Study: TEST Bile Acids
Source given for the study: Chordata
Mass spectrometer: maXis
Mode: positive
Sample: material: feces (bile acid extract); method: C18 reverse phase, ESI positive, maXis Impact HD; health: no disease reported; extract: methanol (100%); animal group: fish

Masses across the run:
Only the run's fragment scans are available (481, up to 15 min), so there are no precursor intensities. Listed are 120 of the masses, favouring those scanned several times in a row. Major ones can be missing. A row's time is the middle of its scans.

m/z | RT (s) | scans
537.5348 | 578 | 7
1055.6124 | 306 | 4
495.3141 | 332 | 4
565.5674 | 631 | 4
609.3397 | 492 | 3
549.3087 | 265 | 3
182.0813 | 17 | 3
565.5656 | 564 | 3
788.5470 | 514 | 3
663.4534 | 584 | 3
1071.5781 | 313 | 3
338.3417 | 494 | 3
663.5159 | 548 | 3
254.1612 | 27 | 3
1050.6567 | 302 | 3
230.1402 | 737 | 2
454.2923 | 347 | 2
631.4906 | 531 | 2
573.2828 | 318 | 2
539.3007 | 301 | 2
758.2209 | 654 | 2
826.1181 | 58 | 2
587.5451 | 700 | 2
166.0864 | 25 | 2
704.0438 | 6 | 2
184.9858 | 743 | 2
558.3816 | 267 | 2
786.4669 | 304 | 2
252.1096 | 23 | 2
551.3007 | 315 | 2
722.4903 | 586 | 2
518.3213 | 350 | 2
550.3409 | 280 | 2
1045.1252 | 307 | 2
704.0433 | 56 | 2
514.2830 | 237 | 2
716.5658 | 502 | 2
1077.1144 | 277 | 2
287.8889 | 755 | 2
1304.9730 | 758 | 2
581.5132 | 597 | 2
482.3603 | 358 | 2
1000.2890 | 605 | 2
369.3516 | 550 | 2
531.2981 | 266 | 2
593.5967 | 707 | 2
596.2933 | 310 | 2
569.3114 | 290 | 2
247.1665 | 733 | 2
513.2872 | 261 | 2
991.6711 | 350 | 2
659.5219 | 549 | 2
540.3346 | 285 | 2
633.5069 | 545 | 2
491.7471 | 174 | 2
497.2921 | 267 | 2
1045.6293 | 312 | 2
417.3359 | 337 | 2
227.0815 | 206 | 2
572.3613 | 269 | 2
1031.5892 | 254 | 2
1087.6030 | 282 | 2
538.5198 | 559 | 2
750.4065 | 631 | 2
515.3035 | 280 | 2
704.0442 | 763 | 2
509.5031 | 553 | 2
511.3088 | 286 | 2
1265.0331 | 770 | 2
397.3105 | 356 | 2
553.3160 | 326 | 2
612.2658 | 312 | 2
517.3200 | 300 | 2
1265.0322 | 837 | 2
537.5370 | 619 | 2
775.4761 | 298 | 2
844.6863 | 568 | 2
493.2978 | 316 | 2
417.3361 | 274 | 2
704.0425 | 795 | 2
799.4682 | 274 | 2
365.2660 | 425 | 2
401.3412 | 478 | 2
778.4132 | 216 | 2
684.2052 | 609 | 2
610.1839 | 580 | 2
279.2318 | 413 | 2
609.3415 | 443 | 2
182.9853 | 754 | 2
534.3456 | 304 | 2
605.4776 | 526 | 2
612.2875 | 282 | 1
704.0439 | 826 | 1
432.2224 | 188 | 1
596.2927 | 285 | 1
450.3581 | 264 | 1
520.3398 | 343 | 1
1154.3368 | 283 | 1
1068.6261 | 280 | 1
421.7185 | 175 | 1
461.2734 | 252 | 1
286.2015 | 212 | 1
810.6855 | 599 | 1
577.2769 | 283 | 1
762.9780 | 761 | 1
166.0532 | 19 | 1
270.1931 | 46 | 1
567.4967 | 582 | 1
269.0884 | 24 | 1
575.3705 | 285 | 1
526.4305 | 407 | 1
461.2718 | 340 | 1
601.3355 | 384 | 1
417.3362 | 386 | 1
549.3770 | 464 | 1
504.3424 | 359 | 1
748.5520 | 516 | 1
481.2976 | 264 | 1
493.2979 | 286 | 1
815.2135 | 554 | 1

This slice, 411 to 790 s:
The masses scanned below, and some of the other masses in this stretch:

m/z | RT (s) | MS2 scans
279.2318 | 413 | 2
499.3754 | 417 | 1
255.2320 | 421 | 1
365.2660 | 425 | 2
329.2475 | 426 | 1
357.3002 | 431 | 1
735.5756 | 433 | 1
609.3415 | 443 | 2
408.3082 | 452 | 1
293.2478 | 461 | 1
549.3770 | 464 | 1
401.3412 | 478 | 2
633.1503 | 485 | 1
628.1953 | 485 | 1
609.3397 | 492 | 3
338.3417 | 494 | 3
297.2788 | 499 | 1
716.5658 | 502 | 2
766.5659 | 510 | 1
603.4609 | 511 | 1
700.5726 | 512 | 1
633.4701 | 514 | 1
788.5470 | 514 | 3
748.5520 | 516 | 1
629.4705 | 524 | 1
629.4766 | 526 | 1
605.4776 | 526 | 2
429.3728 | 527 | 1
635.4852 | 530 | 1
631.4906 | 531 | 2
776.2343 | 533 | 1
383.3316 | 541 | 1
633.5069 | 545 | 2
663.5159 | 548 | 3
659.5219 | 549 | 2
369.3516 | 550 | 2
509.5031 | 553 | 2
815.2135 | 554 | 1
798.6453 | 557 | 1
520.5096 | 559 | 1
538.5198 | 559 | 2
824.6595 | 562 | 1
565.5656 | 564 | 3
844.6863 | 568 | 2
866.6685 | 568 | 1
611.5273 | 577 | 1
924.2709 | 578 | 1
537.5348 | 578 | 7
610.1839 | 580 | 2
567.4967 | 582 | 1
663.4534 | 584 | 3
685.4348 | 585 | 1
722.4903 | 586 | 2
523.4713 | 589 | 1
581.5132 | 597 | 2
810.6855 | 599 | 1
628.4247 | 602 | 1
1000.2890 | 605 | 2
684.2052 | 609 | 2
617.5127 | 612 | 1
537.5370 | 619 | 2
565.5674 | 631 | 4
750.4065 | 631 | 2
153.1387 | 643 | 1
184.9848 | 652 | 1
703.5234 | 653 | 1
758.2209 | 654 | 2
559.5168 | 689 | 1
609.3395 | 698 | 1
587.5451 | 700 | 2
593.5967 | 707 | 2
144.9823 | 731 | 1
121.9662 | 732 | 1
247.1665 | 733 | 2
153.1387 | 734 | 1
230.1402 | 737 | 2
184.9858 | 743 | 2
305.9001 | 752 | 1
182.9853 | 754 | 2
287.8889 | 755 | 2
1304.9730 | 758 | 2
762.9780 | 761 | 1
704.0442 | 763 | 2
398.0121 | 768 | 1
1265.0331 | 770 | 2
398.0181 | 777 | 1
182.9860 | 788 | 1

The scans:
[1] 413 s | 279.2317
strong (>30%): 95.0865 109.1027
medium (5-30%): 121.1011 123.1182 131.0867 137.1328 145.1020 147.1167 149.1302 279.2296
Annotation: Small ions: 147.1167 C11H15+, 137.1328 C10H17+, 121.1011 C9H13+.

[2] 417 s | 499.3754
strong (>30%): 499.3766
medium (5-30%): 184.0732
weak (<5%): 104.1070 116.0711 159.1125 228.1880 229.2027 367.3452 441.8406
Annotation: Small ions: 116.0711 C5H10NO2+, 104.1070 C5H14NO+. Often a marker: 104.1070 (choline); isomers are possible.

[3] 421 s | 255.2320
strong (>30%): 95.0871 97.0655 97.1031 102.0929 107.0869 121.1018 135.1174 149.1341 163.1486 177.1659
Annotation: Ion formula C16H31O2+; adduct and structure open. This scan alone may not settle the call. Much of the strong signal is not assigned to this ion.

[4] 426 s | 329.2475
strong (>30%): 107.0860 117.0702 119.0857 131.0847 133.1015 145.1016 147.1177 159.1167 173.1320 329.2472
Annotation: Ion formula C22H33O2+; adduct and structure open.
Fragment ions: 329.2472 precursor; 173.1320 C13H17+; 159.1167 C12H15+; 147.1177 C11H15+; 145.1016 C11H13+; 133.1015 C10H13+; 131.0847 C10H11+; 119.0857 C9H11+; 117.0702 C9H9+; 107.0860 C8H11+

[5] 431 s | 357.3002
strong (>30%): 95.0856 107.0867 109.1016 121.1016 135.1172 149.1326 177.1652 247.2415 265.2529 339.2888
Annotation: C21H40O4, [M+H]+: MG 18:1 or an isomer (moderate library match). Class: monoacylglycerol.
Fragment ions: 339.2888 C21H39O3+ (H2O lost); 265.2529 C18H33O+ (C3H8O3 lost); 247.2415 C18H31+; 149.1326 C11H17+; 135.1172 C10H15+; 121.1016 C9H13+; 109.1016 C8H13+; 95.0856 C7H11+

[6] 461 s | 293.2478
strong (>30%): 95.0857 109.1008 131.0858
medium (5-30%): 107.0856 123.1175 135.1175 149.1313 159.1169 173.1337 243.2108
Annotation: A weak lead: FA 18:3 methyl ester, C19H32O2, [M+H]+.
Fragment ions: 243.2108 C18H27+; 159.1169 C12H15+; 135.1175 C10H15+; 131.0858 C10H11+; 123.1175 C9H15+; 109.1008 C8H13+; 107.0856 C8H11+; 95.0857 C7H11+

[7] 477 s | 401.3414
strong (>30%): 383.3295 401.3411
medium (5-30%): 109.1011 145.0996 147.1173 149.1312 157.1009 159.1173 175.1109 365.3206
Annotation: Likely formula C27H44O2 ([M+H]+, ion C27H45O2+). Class: Steroids and steroid derivatives.
Fragment ions: 401.3411 precursor; 383.3295 C27H43O+ (H2O lost); 365.3206 C27H41+ (2 H2O lost); 175.1109 C12H15O+; 159.1173 C12H15+; 157.1009 C12H13+; 147.1173 C11H15+; 109.1011 C8H13+

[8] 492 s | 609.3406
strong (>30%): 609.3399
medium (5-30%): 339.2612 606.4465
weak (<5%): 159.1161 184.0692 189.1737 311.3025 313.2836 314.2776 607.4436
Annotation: Best ion formula, uncertain: C36H49O8+. This scan alone may not settle the call.

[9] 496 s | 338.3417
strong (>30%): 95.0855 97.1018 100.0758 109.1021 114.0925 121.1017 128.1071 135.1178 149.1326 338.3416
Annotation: Likely formula C22H43NO ([M+H]+, ion C22H44NO+). Class: Fatty Acyls.
Fragment ions: 338.3416 precursor; 149.1326 C11H17+; 135.1178 C10H15+; 128.1071 C7H14NO+; 121.1017 C9H13+; 109.1021 C8H13+; 100.0758 C5H10NO+; 97.1018 C7H13+; 95.0855 C7H11+

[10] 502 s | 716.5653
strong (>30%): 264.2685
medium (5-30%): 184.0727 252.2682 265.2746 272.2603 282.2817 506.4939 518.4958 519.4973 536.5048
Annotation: A weak lead: HexCer 34:1;O3, C40H77NO9, [M+H]+. This scan alone may not settle the call.
Fragment ions: 536.5048 C34H66NO3+; 506.4939 C33H64NO2+; 264.2685 C18H34N+; 252.2682 C17H34N+

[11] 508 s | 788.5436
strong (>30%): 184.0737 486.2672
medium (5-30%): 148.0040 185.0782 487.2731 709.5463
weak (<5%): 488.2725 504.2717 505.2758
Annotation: Best ion formula, uncertain: C42H79NO10P+. The call may need more than this one scan.
Fragment ions: 184.0737 C5H15NO4P+

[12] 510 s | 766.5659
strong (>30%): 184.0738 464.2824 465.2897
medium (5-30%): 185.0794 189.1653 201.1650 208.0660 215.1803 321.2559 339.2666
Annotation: Not annotated.

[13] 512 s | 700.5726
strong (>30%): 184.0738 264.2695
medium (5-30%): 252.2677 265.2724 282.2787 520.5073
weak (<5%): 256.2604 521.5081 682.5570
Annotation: Level 3: HexCer 18:1;O2/16:0 | C40H77NO8 | [M+H]+.
Fragment ions: 520.5073 C34H66NO2+; 282.2787 C18H36NO+; 264.2695 C18H34N+; 252.2677 C17H34N+

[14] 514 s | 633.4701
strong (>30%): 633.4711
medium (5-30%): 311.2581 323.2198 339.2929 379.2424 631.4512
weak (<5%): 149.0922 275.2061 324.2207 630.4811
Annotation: Small ions: 149.0922 C5H13N2O3+.

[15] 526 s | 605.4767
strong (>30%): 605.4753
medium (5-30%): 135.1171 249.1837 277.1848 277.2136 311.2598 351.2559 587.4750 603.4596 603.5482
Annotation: Small ions: 135.1171 C10H15+.

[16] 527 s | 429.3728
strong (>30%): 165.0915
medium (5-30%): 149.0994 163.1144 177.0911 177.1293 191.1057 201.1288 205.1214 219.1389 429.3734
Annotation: Ion formula C29H49O2+; adduct and structure open. Class: Prenol lipids.
Fragment ions: 429.3734 precursor; 219.1389 C14H19O2+; 205.1214 C13H17O2+; 191.1057 C12H15O2+; 177.0911 C11H13O2+; 165.0915 C10H13O2+
Possible structures for C29H48O2 [M+H]+ (probability): Cc1c(C)c2c(c(C)c1O)CCC(C)(C=CCC(C)CCCC(C)CCCC(C)C)O2, p=0.26; other, p=0.74

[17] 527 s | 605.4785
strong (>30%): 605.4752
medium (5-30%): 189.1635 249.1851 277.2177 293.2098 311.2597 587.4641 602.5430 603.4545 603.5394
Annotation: Best ion formula, uncertain: C37H65O6+.

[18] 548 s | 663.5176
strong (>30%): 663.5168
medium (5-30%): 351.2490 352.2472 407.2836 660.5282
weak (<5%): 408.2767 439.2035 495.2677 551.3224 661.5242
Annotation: Best ion formula, uncertain: C38H72NaO7+. This scan alone may not settle the call.

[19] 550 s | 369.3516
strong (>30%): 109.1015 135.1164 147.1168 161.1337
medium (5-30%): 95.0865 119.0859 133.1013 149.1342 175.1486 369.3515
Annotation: [M+H-H2O]+ of C27H46O; best candidate, uncertain: Cholesterol, CC(C)CCCC(C)C1CCC2C3CC=C4CC(O)CCC4(C)C3CCC12C. Class: Steroids and steroid derivatives.
Fragment ions: 369.3515 precursor; 175.1486 C13H19+; 147.1168 C11H15+; 135.1164 C10H15+; 133.1013 C10H13+; 119.0859 C9H11+; 109.1015 C8H13+
Possible structures for C27H46O [M+H-H2O]+ (probability): Cholesterol, CC(C)CCCC(C)C1CCC2C3CC=C4CC(O)CCC4(C)C3CCC12C, p=0.59; other, p=0.41

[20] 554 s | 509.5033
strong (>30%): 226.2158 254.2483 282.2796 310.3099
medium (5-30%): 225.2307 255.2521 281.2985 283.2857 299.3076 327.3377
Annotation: Tentatively N-[2-(tetradecanoylamino)ethyl]hexadecanamide, CCCCCCCCCCCCCCCC(=O)NCCNC(=O)CCCCCCCCCCCCC or a related isomer (C32H64N2O2, [M+H]+). Class: Fatty Acyls.
Fragment ions: 327.3377 C20H43N2O+; 310.3099 C20H40NO+; 282.2796 C18H36NO+; 254.2483 C16H32NO+; 226.2158 C14H28NO+

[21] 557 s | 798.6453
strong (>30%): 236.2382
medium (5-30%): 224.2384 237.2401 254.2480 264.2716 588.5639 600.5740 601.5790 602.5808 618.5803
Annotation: A weak lead: HexCer 40:2;O3, C46H87NO9, [M+H]+.
Fragment ions: 618.5803 C40H76NO3+; 600.5740 C40H74NO2+; 254.2480 C16H32NO+; 236.2382 C16H30N+

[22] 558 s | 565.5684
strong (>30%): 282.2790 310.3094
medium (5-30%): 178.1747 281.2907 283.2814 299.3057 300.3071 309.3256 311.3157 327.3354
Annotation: Likely N-[2-(hexadecanoylamino)ethyl]octadecanamide, CCCCCCCCCCCCCCCCCC(=O)NCCNC(=O)CCCCCCCCCCCCCCC or a close isomer (C36H72N2O2, [M+H]+). Class: Fatty Acyls.
Fragment ions: 310.3094 C20H40NO+; 309.3256 C20H41N2+; 299.3057 C18H39N2O+; 282.2790 C18H36NO+

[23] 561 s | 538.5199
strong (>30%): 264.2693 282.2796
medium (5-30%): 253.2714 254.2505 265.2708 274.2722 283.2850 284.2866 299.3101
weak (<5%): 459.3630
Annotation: The fragments point to ceramide: Cer 18:1;O2/16:0, C34H67NO3, [M+H]+.
Fragment ions: 282.2796 C18H36NO+; 264.2693 C18H34N+

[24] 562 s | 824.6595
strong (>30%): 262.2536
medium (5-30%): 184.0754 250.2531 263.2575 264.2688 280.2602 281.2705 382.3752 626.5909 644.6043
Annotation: Likely formula C48H89NO9 ([M+H]+, ion C48H90NO9+). Class: Sphingolipids.
Fragment ions: 264.2688 C18H34N+; 262.2536 C18H32N+; 250.2531 C17H32N+; 184.0754 C12H10NO+

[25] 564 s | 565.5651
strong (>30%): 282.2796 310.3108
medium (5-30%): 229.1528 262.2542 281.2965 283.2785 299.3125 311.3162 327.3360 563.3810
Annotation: Likely N-[2-(hexadecanoylamino)ethyl]octadecanamide, CCCCCCCCCCCCCCCCCC(=O)NCCNC(=O)CCCCCCCCCCCCCCC or a close isomer (C36H72N2O2, [M+H]+). Class: Fatty Acyls. This scan alone may not settle the call.
Fragment ions: 327.3360 C20H43N2O+; 310.3108 C20H40NO+; 282.2796 C18H36NO+

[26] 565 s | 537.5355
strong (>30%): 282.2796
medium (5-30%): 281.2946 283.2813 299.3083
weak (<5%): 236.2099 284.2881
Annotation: Tentatively N-[2-(hexadecanoylamino)ethyl]hexadecanamide, CCCCCCCCCCCCCCCC(=O)NCCNC(=O)CCCCCCCCCCCCCCC or a related isomer (C34H68N2O2, [M+H]+). Class: Fatty Acyls. This scan alone may not settle the call.
Fragment ions: 282.2796 C18H36NO+; 281.2946 C18H37N2+

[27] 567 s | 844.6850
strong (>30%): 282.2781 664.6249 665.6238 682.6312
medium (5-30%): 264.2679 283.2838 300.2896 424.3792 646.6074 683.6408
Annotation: Likely formula C48H93NO10 ([M+H]+, ion C48H94NO10+). Class: Sphingolipids.
Fragment ions: 682.6312 C42H84NO5+; 665.6238 C46H81O2+; 664.6249 C42H82NO4+; 646.6074 C46H78O+•; 424.3792 C26H50NO3+; 300.2896 C18H38NO2+; 282.2781 C18H36NO+; 264.2679 C18H34N+

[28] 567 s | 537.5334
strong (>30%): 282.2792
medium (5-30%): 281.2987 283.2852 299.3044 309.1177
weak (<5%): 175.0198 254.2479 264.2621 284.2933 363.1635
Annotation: Tentatively N-[2-(hexadecanoylamino)ethyl]hexadecanamide, CCCCCCCCCCCCCCCC(=O)NCCNC(=O)CCCCCCCCCCCCCCC or a related isomer (C34H68N2O2, [M+H]+). Class: Fatty Acyls. This scan alone may not settle the call.
Fragment ions: 299.3044 C18H39N2O+; 282.2792 C18H36NO+; 254.2479 C16H32NO+

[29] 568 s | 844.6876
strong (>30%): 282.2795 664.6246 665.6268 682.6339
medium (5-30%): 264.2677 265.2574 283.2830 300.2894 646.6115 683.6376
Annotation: Likely formula C48H93NO10 ([M+H]+, ion C48H94NO10+). Class: Sphingolipids.
Fragment ions: 682.6339 C42H84NO5+; 664.6246 C42H82NO4+; 646.6115 C42H80NO3+; 300.2894 C18H38NO2+; 282.2795 C18H36NO+; 264.2677 C18H34N+

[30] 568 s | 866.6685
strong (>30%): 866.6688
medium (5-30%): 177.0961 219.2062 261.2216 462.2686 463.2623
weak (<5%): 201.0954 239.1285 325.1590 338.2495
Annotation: Comes out with scan 27, and the two masses fit one molecule, C48H93NO10, as [M+H]+ there and [M+Na]+ here. So this ion is probably C48H93NNaO10+.

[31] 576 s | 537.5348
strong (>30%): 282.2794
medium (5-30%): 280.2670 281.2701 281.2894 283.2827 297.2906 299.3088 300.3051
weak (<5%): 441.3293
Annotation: Likely formula C34H68N2O2 ([M+H]+, ion C34H69N2O2+). This scan alone may not settle the call.
Fragment ions: 297.2906 C18H37N2O+; 282.2794 C18H36NO+
Possible structures for C34H68N2O2 [M+H]+ (probability): N-[2-(hexadecanoylamino)ethyl]hexadecanamide, CCCCCCCCCCCCCCCC(=O)NCCNC(=O)CCCCCCCCCCCCCCC, p=0.36; other, p=0.64

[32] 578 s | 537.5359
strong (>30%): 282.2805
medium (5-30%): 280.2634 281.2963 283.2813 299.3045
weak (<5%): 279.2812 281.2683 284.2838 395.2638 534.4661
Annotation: Ion formula C34H69N2O2+; adduct and structure open. This scan alone may not settle the call.

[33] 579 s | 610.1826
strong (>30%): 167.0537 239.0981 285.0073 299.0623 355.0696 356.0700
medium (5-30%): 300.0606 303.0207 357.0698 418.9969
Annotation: Reads as siloxane background ion. This scan alone may not settle the call.

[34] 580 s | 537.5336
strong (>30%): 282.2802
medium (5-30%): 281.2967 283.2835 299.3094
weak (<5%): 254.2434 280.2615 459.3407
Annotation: Tentatively N-[2-(hexadecanoylamino)ethyl]hexadecanamide, CCCCCCCCCCCCCCCC(=O)NCCNC(=O)CCCCCCCCCCCCCCC or a related isomer (C34H68N2O2, [M+H]+). This scan alone may not settle the call.
Fragment ions: 282.2802 C18H36NO+

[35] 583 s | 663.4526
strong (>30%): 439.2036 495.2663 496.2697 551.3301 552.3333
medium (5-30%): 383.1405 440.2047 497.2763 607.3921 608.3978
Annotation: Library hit: Tris(2,4-di-tert-butylphenyl)phosphate; C42H63O4P; [M+H]+; CC(C)(C)c1ccc(OP(=O)(Oc2ccc(C(C)(C)C)cc2C(C)(C)C)Oc2ccc(C(C)(C)C)cc2C(C)(C)C)c(C(C)(C)C)c1. Belongs to Organic acids and derivatives / Organic phosphoric acids and derivatives.
Fragment ions: 607.3921 C38H56O4P+ (C4H8 lost); 551.3301 C34H48O4P+; 495.2663 C30H40O4P+; 439.2036 C26H32O4P+; 383.1405 C22H24O4P+

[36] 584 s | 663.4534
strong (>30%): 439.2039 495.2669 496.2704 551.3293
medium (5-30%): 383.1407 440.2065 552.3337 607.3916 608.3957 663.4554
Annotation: Neutral formula C42H63O4P ([M+H]+); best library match Tris(2,4-di-tert-butylphenyl)phosphate, SMILES CC(C)(C)c1ccc(OP(=O)(Oc2ccc(C(C)(C)C)cc2C(C)(C)C)Oc2ccc(C(C)(C)C)cc2C(C)(C)C)c(C(C)(C)C)c1. A positional isomer or stereoisomer could give the same spectrum. (Organic phosphoric acids and derivatives).
Fragment ions: 663.4554 precursor; 607.3916 C38H56O4P+ (C4H8 lost); 551.3293 C34H48O4P+; 495.2669 C30H40O4P+; 439.2039 C26H32O4P+; 383.1407 C22H24O4P+

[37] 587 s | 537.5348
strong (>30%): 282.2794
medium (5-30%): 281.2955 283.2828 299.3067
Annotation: Tentatively N-[2-(hexadecanoylamino)ethyl]hexadecanamide, CCCCCCCCCCCCCCCC(=O)NCCNC(=O)CCCCCCCCCCCCCCC or a related isomer (C34H68N2O2, [M+H]+). Class: Fatty Acyls.
Fragment ions: 299.3067 C18H39N2O+; 282.2794 C18H36NO+; 281.2955 C18H37N2+

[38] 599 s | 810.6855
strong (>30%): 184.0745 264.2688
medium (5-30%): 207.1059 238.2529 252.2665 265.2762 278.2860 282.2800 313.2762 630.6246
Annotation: hexosylceramide; HexCer 18:1;O2/24:1; C48H91NO8; [M+H]+. Double-bond positions are not determined.
Fragment ions: 282.2800 C18H36NO+; 264.2688 C18H34N+; 238.2529 C16H32N+

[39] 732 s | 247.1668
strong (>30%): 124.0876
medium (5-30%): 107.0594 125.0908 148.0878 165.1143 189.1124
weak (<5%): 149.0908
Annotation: Ion formula C12H19N6+; adduct and structure open. This ion alone may not settle the call.
Fragment ions: 165.1143 C8H13N4+ (C4H6N2 lost); 148.0878 C8H10N3+ (C4H9N3 lost); 124.0876 C6H10N3+; 107.0594 C6H7N2+

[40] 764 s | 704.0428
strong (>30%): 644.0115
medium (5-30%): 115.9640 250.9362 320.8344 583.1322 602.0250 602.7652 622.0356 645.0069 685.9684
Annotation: Formula candidates: C19H22ClF3N3O20+ 1.00. The first would be C19H21ClF3N3O20 as [M+H]+. Assuming C19H22ClF3N3O20+: assigned product ions: 645.0069 C17H17ClF3N2O19+, 644.0115 C18H18ClF3NO19+, 602.0250 C19H15F3NO18+.

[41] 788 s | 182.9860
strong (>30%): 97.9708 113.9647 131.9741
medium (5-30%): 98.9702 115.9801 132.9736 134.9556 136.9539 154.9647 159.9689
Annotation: Reads as inorganic or metal-containing ion.

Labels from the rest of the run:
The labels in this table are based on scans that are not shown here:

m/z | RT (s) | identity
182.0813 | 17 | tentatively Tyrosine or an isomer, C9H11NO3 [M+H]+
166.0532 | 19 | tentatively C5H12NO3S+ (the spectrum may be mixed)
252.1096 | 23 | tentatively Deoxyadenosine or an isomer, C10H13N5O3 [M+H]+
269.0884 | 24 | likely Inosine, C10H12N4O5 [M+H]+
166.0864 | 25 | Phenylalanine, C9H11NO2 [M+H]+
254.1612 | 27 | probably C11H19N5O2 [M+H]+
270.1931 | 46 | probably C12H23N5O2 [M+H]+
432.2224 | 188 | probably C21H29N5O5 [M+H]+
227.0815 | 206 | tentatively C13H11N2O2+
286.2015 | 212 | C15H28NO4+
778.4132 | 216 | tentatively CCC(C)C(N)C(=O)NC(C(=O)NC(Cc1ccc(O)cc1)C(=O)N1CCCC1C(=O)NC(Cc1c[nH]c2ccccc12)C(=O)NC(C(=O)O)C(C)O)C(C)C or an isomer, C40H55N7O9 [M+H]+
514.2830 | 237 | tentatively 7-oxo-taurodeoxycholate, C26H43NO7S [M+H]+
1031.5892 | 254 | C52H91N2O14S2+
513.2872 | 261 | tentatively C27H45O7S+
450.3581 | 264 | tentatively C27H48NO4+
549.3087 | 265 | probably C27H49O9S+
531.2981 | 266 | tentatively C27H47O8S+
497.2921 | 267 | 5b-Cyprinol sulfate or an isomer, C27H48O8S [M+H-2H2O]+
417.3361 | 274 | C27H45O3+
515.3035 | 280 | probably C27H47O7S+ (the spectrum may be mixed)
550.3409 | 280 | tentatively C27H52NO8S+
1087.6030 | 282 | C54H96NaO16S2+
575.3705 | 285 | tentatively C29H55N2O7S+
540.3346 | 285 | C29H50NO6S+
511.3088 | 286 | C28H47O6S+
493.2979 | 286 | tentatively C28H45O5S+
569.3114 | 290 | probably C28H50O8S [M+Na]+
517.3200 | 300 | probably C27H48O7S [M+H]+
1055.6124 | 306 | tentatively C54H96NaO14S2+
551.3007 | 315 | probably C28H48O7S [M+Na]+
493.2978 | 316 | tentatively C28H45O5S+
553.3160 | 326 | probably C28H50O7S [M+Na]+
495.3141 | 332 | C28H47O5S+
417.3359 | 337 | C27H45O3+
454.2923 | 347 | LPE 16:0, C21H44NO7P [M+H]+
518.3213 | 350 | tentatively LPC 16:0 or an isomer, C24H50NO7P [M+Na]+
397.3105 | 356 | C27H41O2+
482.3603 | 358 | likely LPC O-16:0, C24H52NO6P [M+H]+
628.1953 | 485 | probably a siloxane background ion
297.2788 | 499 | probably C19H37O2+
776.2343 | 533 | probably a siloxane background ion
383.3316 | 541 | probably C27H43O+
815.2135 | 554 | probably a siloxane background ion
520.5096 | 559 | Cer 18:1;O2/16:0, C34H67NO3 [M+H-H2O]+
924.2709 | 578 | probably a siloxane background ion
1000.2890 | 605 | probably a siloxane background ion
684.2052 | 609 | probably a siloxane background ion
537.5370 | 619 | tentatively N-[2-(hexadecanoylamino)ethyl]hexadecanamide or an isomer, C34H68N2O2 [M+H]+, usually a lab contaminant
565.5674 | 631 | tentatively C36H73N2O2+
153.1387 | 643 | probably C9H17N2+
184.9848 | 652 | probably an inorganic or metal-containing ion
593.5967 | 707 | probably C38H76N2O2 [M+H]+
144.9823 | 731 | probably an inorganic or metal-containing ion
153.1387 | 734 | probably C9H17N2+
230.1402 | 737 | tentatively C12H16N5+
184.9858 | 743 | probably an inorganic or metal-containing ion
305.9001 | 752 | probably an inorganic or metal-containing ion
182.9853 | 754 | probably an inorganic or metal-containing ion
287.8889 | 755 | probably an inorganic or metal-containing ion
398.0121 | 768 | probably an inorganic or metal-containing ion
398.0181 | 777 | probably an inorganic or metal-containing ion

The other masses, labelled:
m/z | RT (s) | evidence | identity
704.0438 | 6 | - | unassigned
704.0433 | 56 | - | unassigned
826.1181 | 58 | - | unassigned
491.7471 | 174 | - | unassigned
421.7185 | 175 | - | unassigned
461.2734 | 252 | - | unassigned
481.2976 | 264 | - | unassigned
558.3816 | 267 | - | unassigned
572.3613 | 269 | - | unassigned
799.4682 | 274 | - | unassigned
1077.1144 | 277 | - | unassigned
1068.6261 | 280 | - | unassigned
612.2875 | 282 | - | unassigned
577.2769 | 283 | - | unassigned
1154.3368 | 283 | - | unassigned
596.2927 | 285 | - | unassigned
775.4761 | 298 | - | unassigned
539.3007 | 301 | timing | probably [M+Na]+ of the molecule that gives 517.3200 (C27H48O7S)
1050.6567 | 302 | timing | probably [2M+NH4]+ of the molecule that gives 517.3200 (C27H48O7S)
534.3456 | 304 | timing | probably [M+NH4]+ of the molecule that gives 517.3200 (C27H48O7S)
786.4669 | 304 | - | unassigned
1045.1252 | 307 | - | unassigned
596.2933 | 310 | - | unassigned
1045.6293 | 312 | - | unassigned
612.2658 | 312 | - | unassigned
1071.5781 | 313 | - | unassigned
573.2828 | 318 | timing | probably [M+2Na-H]+ of the molecule that gives 551.3007 (C28H48O7S)
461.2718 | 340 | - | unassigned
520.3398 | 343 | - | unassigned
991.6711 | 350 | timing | probably [2M+H]+ of the molecule that gives 518.3213 (tentatively LPC 16:0 or an isomer)
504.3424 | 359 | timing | probably [M+Na]+ of the molecule that gives 482.3603 (likely LPC O-16:0)
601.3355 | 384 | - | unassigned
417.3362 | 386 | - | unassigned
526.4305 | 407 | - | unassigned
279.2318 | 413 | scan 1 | unassigned
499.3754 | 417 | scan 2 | unassigned
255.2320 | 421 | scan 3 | probably C16H31O2+ (the spectrum may be mixed)
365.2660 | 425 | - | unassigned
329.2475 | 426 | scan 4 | C22H33O2+
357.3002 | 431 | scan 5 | tentatively MG 18:1 or an isomer, C21H40O4 [M+H]+
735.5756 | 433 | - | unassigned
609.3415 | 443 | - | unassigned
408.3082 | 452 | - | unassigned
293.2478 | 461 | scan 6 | tentatively FA 18:3 methyl ester, C19H32O2 [M+H]+
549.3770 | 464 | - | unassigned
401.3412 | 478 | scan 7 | probably C27H44O2 [M+H]+
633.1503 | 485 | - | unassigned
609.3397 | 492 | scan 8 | tentatively C36H49O8+
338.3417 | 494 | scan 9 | probably C22H43NO [M+H]+
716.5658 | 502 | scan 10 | tentatively HexCer 34:1;O3, C40H77NO9 [M+H]+
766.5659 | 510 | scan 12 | unassigned
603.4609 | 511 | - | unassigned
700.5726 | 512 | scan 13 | HexCer 18:1;O2/16:0, C40H77NO8 [M+H]+
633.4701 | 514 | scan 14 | unassigned
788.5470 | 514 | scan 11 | tentatively C42H79NO10P+
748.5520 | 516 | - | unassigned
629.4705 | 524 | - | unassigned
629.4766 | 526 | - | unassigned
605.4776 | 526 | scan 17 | tentatively C37H65O6+
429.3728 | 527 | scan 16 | C29H49O2+
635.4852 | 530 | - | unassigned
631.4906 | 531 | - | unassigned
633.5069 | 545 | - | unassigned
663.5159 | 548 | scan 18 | tentatively C38H72NaO7+
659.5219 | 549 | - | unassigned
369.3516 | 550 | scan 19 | tentatively Cholesterol, C27H46O [M+H-H2O]+
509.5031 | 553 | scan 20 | tentatively N-[2-(tetradecanoylamino)ethyl]hexadecanamide or an isomer, C32H64N2O2 [M+H]+, usually a lab contaminant
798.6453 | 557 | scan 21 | tentatively HexCer 40:2;O3, C46H87NO9 [M+H]+
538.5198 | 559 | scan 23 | Cer 18:1;O2/16:0, C34H67NO3 [M+H]+
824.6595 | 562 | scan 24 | probably C48H89NO9 [M+H]+
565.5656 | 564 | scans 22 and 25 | likely N-[2-(hexadecanoylamino)ethyl]octadecanamide or an isomer, C36H72N2O2 [M+H]+, usually a lab contaminant
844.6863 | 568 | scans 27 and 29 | probably C48H93NO10 [M+H]+
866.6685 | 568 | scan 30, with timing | probably [M+Na]+ of the molecule that gives 844.6863 (C48H93NO10)
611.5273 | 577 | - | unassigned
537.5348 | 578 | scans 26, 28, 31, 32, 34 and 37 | tentatively N-[2-(hexadecanoylamino)ethyl]hexadecanamide or an isomer, C34H68N2O2 [M+H]+, usually a lab contaminant
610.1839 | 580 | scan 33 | probably a siloxane background ion
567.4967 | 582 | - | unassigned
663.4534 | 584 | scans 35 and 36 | putatively Tris(2,4-di-tert-butylphenyl)phosphate, C42H63O4P [M+H]+, usually a lab contaminant
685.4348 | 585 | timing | probably [M+Na]+ of the molecule that gives 663.4534 (putatively Tris(2,4-di-tert-butylphenyl)phosphate), usually a lab contaminant
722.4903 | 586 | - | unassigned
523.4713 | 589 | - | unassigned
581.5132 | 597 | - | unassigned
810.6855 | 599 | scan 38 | HexCer 18:1;O2/24:1, C48H91NO8 [M+H]+
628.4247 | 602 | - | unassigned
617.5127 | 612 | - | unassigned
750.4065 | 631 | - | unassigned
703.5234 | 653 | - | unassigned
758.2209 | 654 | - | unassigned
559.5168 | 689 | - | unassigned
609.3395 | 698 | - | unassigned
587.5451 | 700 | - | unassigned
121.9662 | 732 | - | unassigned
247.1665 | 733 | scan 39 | probably C12H19N6+
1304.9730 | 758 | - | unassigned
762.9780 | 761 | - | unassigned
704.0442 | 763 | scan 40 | unassigned
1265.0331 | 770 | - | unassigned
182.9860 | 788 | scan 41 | probably an inorganic or metal-containing ion
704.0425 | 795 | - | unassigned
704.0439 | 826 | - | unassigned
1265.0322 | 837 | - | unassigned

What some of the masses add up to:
- At 300 s, 4 masses probably come from one molecule, C27H48O7S: 517.3200 [M+H]+, 539.3007 [M+Na]+, 534.3456 [M+NH4]+ and 1050.6567 [2M+NH4]+.
- At 315 s, 2 masses probably come from one molecule, C28H48O7S: 551.3007 [M+Na]+ and 573.2828 [M+2Na-H]+.
- At 350 s, 2 masses probably come from one molecule, tentatively LPC 16:0 or an isomer (C24H50NO7P): 518.3213 [M+Na]+ and 991.6711 [2M+H]+.
- At 358 s, 2 masses probably come from one molecule, likely LPC O-16:0 (C24H52NO6P): 482.3603 [M+H]+ and 504.3424 [M+Na]+.
- At 568 s, 2 masses probably come from one molecule, C48H93NO10: 844.6863 [M+H]+ and 866.6685 [M+Na]+.
- At 584 s, 2 masses probably come from one molecule, putatively Tris(2,4-di-tert-butylphenyl)phosphate (C42H63O4P), usually a lab contaminant: 663.4534 [M+H]+ and 685.4348 [M+Na]+.